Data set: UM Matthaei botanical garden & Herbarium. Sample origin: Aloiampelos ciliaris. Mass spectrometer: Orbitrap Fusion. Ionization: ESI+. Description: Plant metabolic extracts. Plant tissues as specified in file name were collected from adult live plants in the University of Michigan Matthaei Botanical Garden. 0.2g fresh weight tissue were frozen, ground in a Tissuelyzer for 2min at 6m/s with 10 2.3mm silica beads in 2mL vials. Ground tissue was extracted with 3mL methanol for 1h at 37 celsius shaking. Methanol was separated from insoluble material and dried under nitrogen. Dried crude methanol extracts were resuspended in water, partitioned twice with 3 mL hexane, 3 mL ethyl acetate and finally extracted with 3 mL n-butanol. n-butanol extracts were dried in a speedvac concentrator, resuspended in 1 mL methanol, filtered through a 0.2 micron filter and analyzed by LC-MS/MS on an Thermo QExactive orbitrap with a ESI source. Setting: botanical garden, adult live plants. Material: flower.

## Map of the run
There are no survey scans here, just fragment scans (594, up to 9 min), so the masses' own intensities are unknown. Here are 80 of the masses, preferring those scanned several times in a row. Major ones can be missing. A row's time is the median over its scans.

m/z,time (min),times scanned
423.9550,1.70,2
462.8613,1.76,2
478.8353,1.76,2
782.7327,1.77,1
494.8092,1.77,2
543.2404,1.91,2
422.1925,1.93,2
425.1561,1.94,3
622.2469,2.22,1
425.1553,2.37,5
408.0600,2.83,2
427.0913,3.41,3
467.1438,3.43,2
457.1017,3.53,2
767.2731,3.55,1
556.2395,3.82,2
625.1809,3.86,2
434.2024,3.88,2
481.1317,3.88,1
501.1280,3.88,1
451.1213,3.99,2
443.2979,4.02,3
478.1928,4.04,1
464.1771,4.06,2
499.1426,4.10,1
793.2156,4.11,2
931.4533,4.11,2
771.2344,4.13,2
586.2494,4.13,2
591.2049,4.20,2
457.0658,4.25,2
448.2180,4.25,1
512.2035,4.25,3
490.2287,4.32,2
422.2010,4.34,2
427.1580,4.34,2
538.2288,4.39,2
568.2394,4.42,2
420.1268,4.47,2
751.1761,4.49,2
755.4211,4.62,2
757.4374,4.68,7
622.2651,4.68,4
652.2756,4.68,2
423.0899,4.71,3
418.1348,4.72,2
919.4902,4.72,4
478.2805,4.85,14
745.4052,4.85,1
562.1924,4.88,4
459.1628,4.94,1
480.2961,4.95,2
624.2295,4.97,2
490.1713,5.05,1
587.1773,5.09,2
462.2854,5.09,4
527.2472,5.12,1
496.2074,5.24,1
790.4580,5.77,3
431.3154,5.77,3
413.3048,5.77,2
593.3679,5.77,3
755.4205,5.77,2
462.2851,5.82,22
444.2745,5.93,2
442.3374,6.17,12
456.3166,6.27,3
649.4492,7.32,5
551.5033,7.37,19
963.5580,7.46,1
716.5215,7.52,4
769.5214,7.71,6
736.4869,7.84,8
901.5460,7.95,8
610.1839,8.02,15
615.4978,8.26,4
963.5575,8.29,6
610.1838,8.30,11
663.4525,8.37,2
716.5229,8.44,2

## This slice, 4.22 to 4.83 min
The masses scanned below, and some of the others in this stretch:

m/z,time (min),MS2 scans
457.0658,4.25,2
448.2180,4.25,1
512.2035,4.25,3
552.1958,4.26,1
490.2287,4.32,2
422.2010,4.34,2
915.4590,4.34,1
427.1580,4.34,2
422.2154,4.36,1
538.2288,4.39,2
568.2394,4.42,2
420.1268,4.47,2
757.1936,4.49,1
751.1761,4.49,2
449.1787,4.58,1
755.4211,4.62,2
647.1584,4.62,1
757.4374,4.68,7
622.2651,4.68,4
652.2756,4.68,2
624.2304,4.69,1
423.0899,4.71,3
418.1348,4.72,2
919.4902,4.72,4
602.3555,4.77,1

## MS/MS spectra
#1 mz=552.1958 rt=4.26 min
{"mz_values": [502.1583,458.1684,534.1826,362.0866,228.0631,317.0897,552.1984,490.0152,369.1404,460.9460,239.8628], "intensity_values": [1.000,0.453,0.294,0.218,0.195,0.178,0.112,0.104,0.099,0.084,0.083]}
Tentative composition C32H30N3O4S+. Confidence 0.56.
Assigned peaks:
m/z 552.1984 C32H30N3O4S+ (precursor)
m/z 534.1826 C32H28N3O3S+
m/z 502.1583 C31H24N3O2S+
m/z 458.1684 C30H24N3S+
m/z 362.0866 C21H16NO3S+
Chance of each structure for C32H29N3O4S [M+H]+:
39% Cc1cc(C(O)(c2ccc(Nc3ccccc3)cc2)c2ccc(Nc3ccc(S(=O)(=O)O)cc3)cc2)ccc1N
61% other

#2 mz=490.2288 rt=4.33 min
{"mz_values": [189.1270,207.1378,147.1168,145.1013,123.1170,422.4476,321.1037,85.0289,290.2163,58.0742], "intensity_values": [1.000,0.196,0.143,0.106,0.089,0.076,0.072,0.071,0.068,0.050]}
C22H36NO11+; most likely C22H32O11 as [M+NH4]+. No structure assigned. Confidence 0.96.
Assigned peaks:
m/z 207.1378 C13H19O2+
m/z 189.1270 C13H17O+
m/z 147.1168 C11H15+
m/z 145.1013 C11H13+
m/z 123.1170 C9H15+
m/z 85.0289 C4H5O2+

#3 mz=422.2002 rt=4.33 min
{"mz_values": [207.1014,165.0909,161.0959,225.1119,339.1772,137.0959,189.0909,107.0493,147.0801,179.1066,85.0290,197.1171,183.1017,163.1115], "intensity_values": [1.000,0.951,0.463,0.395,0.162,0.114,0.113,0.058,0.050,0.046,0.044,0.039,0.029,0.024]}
C18H32NO10+; most likely C18H28O10 as [M+NH4]+. No structure assigned. Confidence 0.98.
Assigned peaks:
m/z 225.1119 C12H17O4+
m/z 207.1014 C12H15O3+
m/z 189.0909 C12H13O2+
m/z 179.1066 C11H15O2+
m/z 165.0909 C10H13O2+
m/z 161.0959 C11H13O+
m/z 147.0801 C10H11O+
m/z 137.0959 C9H13O+
m/z 107.0493 C7H7O+
m/z 85.0290 C4H5O2+
Chance of each structure for C18H28O10 [M+NH4]+:
6% CC(=CC=CCC(C)C(O)CC(=O)O)C(=O)OC1OC(CO)C(O)C(O)C1O
4% CC(=CC=CCC(C)C(CC(=O)O)OC1OC(CO)C(O)C(O)C1O)C(=O)O
90% other

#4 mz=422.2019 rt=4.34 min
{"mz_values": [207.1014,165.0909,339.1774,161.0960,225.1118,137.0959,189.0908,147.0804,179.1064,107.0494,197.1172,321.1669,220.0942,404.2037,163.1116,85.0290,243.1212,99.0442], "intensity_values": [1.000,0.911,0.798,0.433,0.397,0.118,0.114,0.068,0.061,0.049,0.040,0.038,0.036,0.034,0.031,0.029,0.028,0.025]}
C18H32NO10+; most likely C18H28O10 as [M+NH4]+. No structure assigned. Confidence 0.95.
Assigned peaks:
m/z 225.1118 C12H17O4+
m/z 207.1014 C12H15O3+
m/z 197.1172 C11H17O3+
m/z 189.0908 C12H13O2+
m/z 179.1064 C11H15O2+
m/z 165.0909 C10H13O2+
m/z 161.0960 C11H13O+
m/z 147.0804 C10H11O+
m/z 137.0959 C9H13O+
m/z 107.0494 C7H7O+
Chance of each structure for C18H28O10 [M+NH4]+:
6% CC(=CC=CCC(C)C(O)CC(=O)O)C(=O)OC1OC(CO)C(O)C(O)C1O
4% CC(=CC=CCC(C)C(CC(=O)O)OC1OC(CO)C(O)C(O)C1O)C(=O)O
90% other

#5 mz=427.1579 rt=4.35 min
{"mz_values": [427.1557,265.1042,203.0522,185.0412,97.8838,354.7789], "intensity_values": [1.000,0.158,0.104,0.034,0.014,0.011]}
Elutes with scan 3, and together they fit one molecule, C18H28O10, as [M+NH4]+ there and [M+Na]+ here. The ion is then C18H28NaO10+.
Assigned peaks:
m/z 427.1557 C18H28NaO10+ (precursor)
m/z 265.1042 C12H18NaO5+
m/z 203.0522 C6H12NaO6+
Chance of each structure for C18H28O10 [M+Na]+:
10% CC(=CC=CCC(C)C(CC(=O)O)OC1OC(CO)C(O)C(O)C1O)C(=O)O
4% COc1cc(C(O)C(C)OC2OC(CO)C(O)C(O)C2O)cc(OC)c1OC
86% other

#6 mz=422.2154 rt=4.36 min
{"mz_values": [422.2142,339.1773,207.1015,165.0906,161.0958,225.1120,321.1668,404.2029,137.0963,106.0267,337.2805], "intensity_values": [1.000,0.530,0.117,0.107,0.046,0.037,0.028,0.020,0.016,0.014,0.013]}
Candidate ion formulas, none certain: C20H33NNaO7+ 0.45. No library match.

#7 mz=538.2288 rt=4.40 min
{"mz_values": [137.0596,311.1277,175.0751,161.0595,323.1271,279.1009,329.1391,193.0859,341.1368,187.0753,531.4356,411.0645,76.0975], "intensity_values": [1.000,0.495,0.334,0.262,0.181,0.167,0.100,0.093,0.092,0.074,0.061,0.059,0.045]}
C26H32O11, [M+NH4]+: Dehydrodiconiferyl alcohol 4-O-beta-D-glucopyranoside or an isomer (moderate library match). COc1cc(C2Oc3c(OC)cc(C=CCO)cc3C2CO)ccc1OC1OC(CO)C(O)C(O)C1O.
Assigned peaks:
m/z 329.1391 C19H21O5+
m/z 311.1277 C19H19O4+
m/z 279.1009 C18H15O3+
m/z 193.0859 C11H13O3+
m/z 187.0753 C12H11O2+
m/z 175.0751 C11H11O2+
m/z 161.0595 C10H9O2+
m/z 137.0596 C8H9O2+

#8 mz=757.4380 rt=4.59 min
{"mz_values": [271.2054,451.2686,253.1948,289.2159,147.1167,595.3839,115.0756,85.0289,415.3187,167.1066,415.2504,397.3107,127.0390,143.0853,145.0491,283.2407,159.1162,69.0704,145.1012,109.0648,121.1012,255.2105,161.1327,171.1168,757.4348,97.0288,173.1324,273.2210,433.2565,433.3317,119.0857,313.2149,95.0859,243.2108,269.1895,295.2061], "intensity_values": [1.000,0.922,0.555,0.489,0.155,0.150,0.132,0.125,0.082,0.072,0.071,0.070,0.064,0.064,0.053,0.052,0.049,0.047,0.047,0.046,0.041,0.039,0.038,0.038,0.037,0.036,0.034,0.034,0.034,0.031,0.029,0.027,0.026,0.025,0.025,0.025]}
C39H65O14+; most likely C39H64O14 as [M+H]+. No structure assigned. Confidence 0.96.
Assigned peaks:
m/z 757.4348 C39H65O14+ (precursor)
m/z 595.3839 C33H55O9+
m/z 451.2686 C25H39O7+
m/z 415.2504 C25H35O5+
m/z 397.3107 C27H41O2+
m/z 289.2159 C19H29O2+
m/z 271.2054 C19H27O+
m/z 253.1948 C19H25+
m/z 167.1066 C10H15O2+
m/z 159.1162 C12H15+
m/z 147.1167 C11H15+
m/z 145.1012 C11H13+
m/z 145.0491 C6H9O4+
m/z 143.0853 C11H11+
m/z 127.0390 C6H7O3+
m/z 121.1012 C9H13+
m/z 115.0756 C6H11O2+
m/z 109.0648 C7H9O+
m/z 85.0289 C4H5O2+
m/z 69.0704 C5H9+

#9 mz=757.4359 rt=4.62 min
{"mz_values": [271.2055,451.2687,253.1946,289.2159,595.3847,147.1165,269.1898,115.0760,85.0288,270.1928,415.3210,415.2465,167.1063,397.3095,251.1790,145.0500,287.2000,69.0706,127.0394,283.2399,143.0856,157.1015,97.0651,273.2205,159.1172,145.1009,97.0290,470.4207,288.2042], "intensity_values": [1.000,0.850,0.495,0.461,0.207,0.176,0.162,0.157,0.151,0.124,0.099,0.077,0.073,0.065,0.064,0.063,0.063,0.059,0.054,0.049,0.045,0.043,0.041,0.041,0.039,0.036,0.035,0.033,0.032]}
C39H65O14+; most likely C39H64O14 as [M+H]+. No structure assigned. Confidence 0.94. Likely class: Steroids and steroid derivatives.
Assigned peaks:
m/z 595.3847 C33H55O9+
m/z 451.2687 C25H39O7+
m/z 415.3210 C27H43O3+
m/z 415.2465 C25H35O5+
m/z 397.3095 C27H41O2+
m/z 289.2159 C19H29O2+
m/z 287.2000 C19H27O2+
m/z 273.2205 C19H29O+
m/z 271.2055 C19H27O+
m/z 269.1898 C19H25O+
m/z 253.1946 C19H25+
m/z 251.1790 C19H23+
m/z 167.1063 C10H15O2+
m/z 157.1015 C12H13+
m/z 147.1165 C11H15+
m/z 145.0500 C6H9O4+
m/z 143.0856 C11H11+
m/z 127.0394 C6H7O3+
m/z 115.0760 C6H11O2+
m/z 97.0651 C6H9O+
m/z 85.0288 C4H5O2+
m/z 69.0706 C5H9+

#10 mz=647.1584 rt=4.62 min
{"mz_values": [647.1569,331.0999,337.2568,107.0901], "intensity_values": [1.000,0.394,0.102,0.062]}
Composition C28H32NaO16+; not identified further. Confidence 0.91.
Assigned peaks:
m/z 647.1569 C28H32NaO16+ (precursor)
m/z 331.0999 C12H20NaO9+

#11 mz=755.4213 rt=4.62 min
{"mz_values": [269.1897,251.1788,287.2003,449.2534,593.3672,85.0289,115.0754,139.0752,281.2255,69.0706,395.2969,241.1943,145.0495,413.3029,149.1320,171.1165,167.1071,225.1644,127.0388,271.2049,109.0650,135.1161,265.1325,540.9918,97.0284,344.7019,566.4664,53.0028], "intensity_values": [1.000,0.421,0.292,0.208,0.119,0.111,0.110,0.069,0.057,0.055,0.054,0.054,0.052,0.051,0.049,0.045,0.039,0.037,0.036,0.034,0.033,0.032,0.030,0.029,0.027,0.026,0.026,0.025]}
Composition C39H63O14+; not identified further. Confidence 0.99. Likely class: Steroids and steroid derivatives.
Assigned peaks:
m/z 593.3672 C33H53O9+
m/z 449.2534 C25H37O7+
m/z 395.2969 C27H39O2+
m/z 287.2003 C19H27O2+
m/z 281.2255 C21H29+
m/z 269.1897 C19H25O+
m/z 251.1788 C19H23+
m/z 241.1943 C18H25+
m/z 171.1165 C13H15+
m/z 149.1320 C11H17+
m/z 145.0495 C6H9O4+
m/z 139.0752 C8H11O2+
m/z 115.0754 C6H11O2+
m/z 85.0289 C4H5O2+
m/z 69.0706 C5H9+

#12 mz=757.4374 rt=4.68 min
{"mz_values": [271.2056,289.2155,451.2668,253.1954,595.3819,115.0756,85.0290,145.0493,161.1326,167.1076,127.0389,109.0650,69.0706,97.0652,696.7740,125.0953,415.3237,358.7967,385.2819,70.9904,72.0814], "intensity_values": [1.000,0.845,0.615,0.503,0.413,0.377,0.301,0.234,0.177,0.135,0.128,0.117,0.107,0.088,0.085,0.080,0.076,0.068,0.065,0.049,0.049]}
C39H65O14+; most likely C39H64O14 as [M+H]+. No structure assigned. Confidence 0.93.
Assigned peaks:
m/z 595.3819 C33H55O9+
m/z 289.2155 C19H29O2+
m/z 271.2056 C19H27O+
m/z 253.1954 C19H25+
m/z 167.1076 C10H15O2+
m/z 161.1326 C12H17+
m/z 145.0493 C6H9O4+
m/z 127.0389 C6H7O3+
m/z 125.0953 C8H13O+
m/z 115.0756 C6H11O2+
m/z 109.0650 C7H9O+
m/z 97.0652 C6H9O+
m/z 85.0290 C4H5O2+
m/z 69.0706 C5H9+

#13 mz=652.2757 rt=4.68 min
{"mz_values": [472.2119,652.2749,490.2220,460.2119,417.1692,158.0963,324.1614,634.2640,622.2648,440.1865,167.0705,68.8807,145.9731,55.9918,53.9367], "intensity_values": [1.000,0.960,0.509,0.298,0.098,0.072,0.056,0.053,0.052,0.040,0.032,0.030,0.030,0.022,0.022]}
Neutral losses: C6H10O5 to 490.2220, C6H12O6 to 472.2119. Candidate ion formulas, none certain: C35H42NO11+ 0.72. If C35H42NO11+: fragment formulas: 634.2640 C35H40NO10+, 622.2648 C34H40NO10+, 490.2220 C29H32NO6+, 472.2119 C29H30NO5+, 460.2119 C28H30NO5+, 440.1865 C28H26NO4+, 417.1692 C26H25O5+, 324.1614 C20H22NO3+, 158.0963 C11H12N+. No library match.

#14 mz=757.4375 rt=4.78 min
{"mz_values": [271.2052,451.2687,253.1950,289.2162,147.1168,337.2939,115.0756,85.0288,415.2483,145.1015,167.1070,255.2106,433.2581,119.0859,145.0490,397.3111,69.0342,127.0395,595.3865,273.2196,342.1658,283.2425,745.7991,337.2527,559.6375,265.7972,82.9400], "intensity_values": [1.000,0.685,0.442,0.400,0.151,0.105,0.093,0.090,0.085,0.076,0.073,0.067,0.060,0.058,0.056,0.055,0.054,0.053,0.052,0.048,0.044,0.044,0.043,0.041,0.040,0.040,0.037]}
C39H65O14+; most likely C39H64O14 as [M+H]+. No structure assigned. Confidence 0.93. Likely class: Steroids and steroid derivatives.
Assigned peaks:
m/z 595.3865 C33H55O9+
m/z 451.2687 C25H39O7+
m/z 433.2581 C25H37O6+
m/z 415.2483 C25H35O5+
m/z 397.3111 C27H41O2+
m/z 337.2527 C24H33O+
m/z 289.2162 C19H29O2+
m/z 283.2425 C21H31+
m/z 271.2052 C19H27O+
m/z 255.2106 C19H27+
m/z 253.1950 C19H25+
m/z 167.1070 C10H15O2+
m/z 147.1168 C11H15+
m/z 145.1015 C11H13+
m/z 145.0490 C6H9O4+
m/z 127.0395 C6H7O3+
m/z 119.0859 C9H11+
m/z 115.0756 C6H11O2+
m/z 85.0288 C4H5O2+
m/z 69.0342 C4H5O+

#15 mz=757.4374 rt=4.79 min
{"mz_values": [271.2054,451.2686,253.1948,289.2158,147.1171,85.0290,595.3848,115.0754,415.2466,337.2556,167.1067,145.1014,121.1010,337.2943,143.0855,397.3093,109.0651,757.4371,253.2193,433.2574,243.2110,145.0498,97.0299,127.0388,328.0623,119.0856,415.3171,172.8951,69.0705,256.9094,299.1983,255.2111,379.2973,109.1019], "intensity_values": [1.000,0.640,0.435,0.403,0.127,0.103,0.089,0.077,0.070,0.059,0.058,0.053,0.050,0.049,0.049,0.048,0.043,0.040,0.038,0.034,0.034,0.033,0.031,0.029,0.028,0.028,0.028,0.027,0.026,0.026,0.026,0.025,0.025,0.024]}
C39H65O14+; most likely C39H64O14 as [M+H]+. No structure assigned. Confidence 0.95. Likely class: Steroids and steroid derivatives.
Assigned peaks:
m/z 757.4371 C39H65O14+ (precursor)
m/z 595.3848 C33H55O9+
m/z 451.2686 C25H39O7+
m/z 415.2466 C25H35O5+
m/z 397.3093 C27H41O2+
m/z 289.2158 C19H29O2+
m/z 271.2054 C19H27O+
m/z 253.1948 C19H25+
m/z 167.1067 C10H15O2+
m/z 147.1171 C11H15+
m/z 145.1014 C11H13+
m/z 143.0855 C11H11+
m/z 121.1010 C9H13+
m/z 115.0754 C6H11O2+
m/z 109.0651 C7H9O+
m/z 85.0290 C4H5O2+

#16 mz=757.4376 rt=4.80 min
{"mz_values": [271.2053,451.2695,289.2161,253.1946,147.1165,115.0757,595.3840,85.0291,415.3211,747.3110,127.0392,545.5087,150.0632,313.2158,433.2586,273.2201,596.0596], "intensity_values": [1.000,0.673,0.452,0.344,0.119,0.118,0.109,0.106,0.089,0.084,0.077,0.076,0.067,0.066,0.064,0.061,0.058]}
C39H65O14+; most likely C39H64O14 as [M+H]+. No structure assigned. Confidence 0.92. Likely class: Steroids and steroid derivatives.
Assigned peaks:
m/z 595.3840 C33H55O9+
m/z 451.2695 C25H39O7+
m/z 433.2586 C25H37O6+
m/z 415.3211 C27H43O3+
m/z 313.2158 C21H29O2+
m/z 289.2161 C19H29O2+
m/z 273.2201 C19H29O+
m/z 271.2053 C19H27O+
m/z 253.1946 C19H25+
m/z 147.1165 C11H15+
m/z 127.0392 C6H7O3+
m/z 115.0757 C6H11O2+
m/z 85.0291 C4H5O2+

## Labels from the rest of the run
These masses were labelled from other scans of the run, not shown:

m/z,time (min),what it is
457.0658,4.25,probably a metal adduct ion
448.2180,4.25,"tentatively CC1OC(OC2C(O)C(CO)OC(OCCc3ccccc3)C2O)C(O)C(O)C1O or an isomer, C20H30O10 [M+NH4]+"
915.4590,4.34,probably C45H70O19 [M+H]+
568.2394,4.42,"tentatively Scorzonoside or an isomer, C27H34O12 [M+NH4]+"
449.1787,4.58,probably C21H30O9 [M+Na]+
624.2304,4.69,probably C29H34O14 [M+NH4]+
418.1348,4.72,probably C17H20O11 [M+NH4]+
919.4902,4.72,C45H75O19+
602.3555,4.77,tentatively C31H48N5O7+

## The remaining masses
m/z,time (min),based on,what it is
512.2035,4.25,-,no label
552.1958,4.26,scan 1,tentatively C32H30N3O4S+
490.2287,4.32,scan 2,probably C22H32O11 [M+NH4]+
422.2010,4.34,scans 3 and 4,probably C18H28O10 [M+NH4]+
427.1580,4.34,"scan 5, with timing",probably [M+Na]+ of the molecule that gives 422.2010 (C18H28O10)
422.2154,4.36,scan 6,no label
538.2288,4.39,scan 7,"tentatively Dehydrodiconiferyl alcohol 4-O-beta-D-glucopyranoside or an isomer, C26H32O11 [M+NH4]+"
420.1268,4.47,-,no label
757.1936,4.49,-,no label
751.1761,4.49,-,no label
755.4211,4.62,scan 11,C39H63O14+
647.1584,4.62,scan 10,C28H32NaO16+
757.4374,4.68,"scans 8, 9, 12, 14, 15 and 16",probably C39H64O14 [M+H]+
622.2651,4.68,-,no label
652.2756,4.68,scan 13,no label
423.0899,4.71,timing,probably [M+Na]+ of the molecule that gives 418.1348 (C17H20O11)

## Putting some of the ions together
- At 4.34 min, 2 masses probably come from one molecule, C18H28O10: 422.2010 [M+NH4]+ and 427.1580 [M+Na]+.
- At 4.72 min, 2 masses probably come from one molecule, C17H20O11: 418.1348 [M+NH4]+ and 423.0899 [M+Na]+.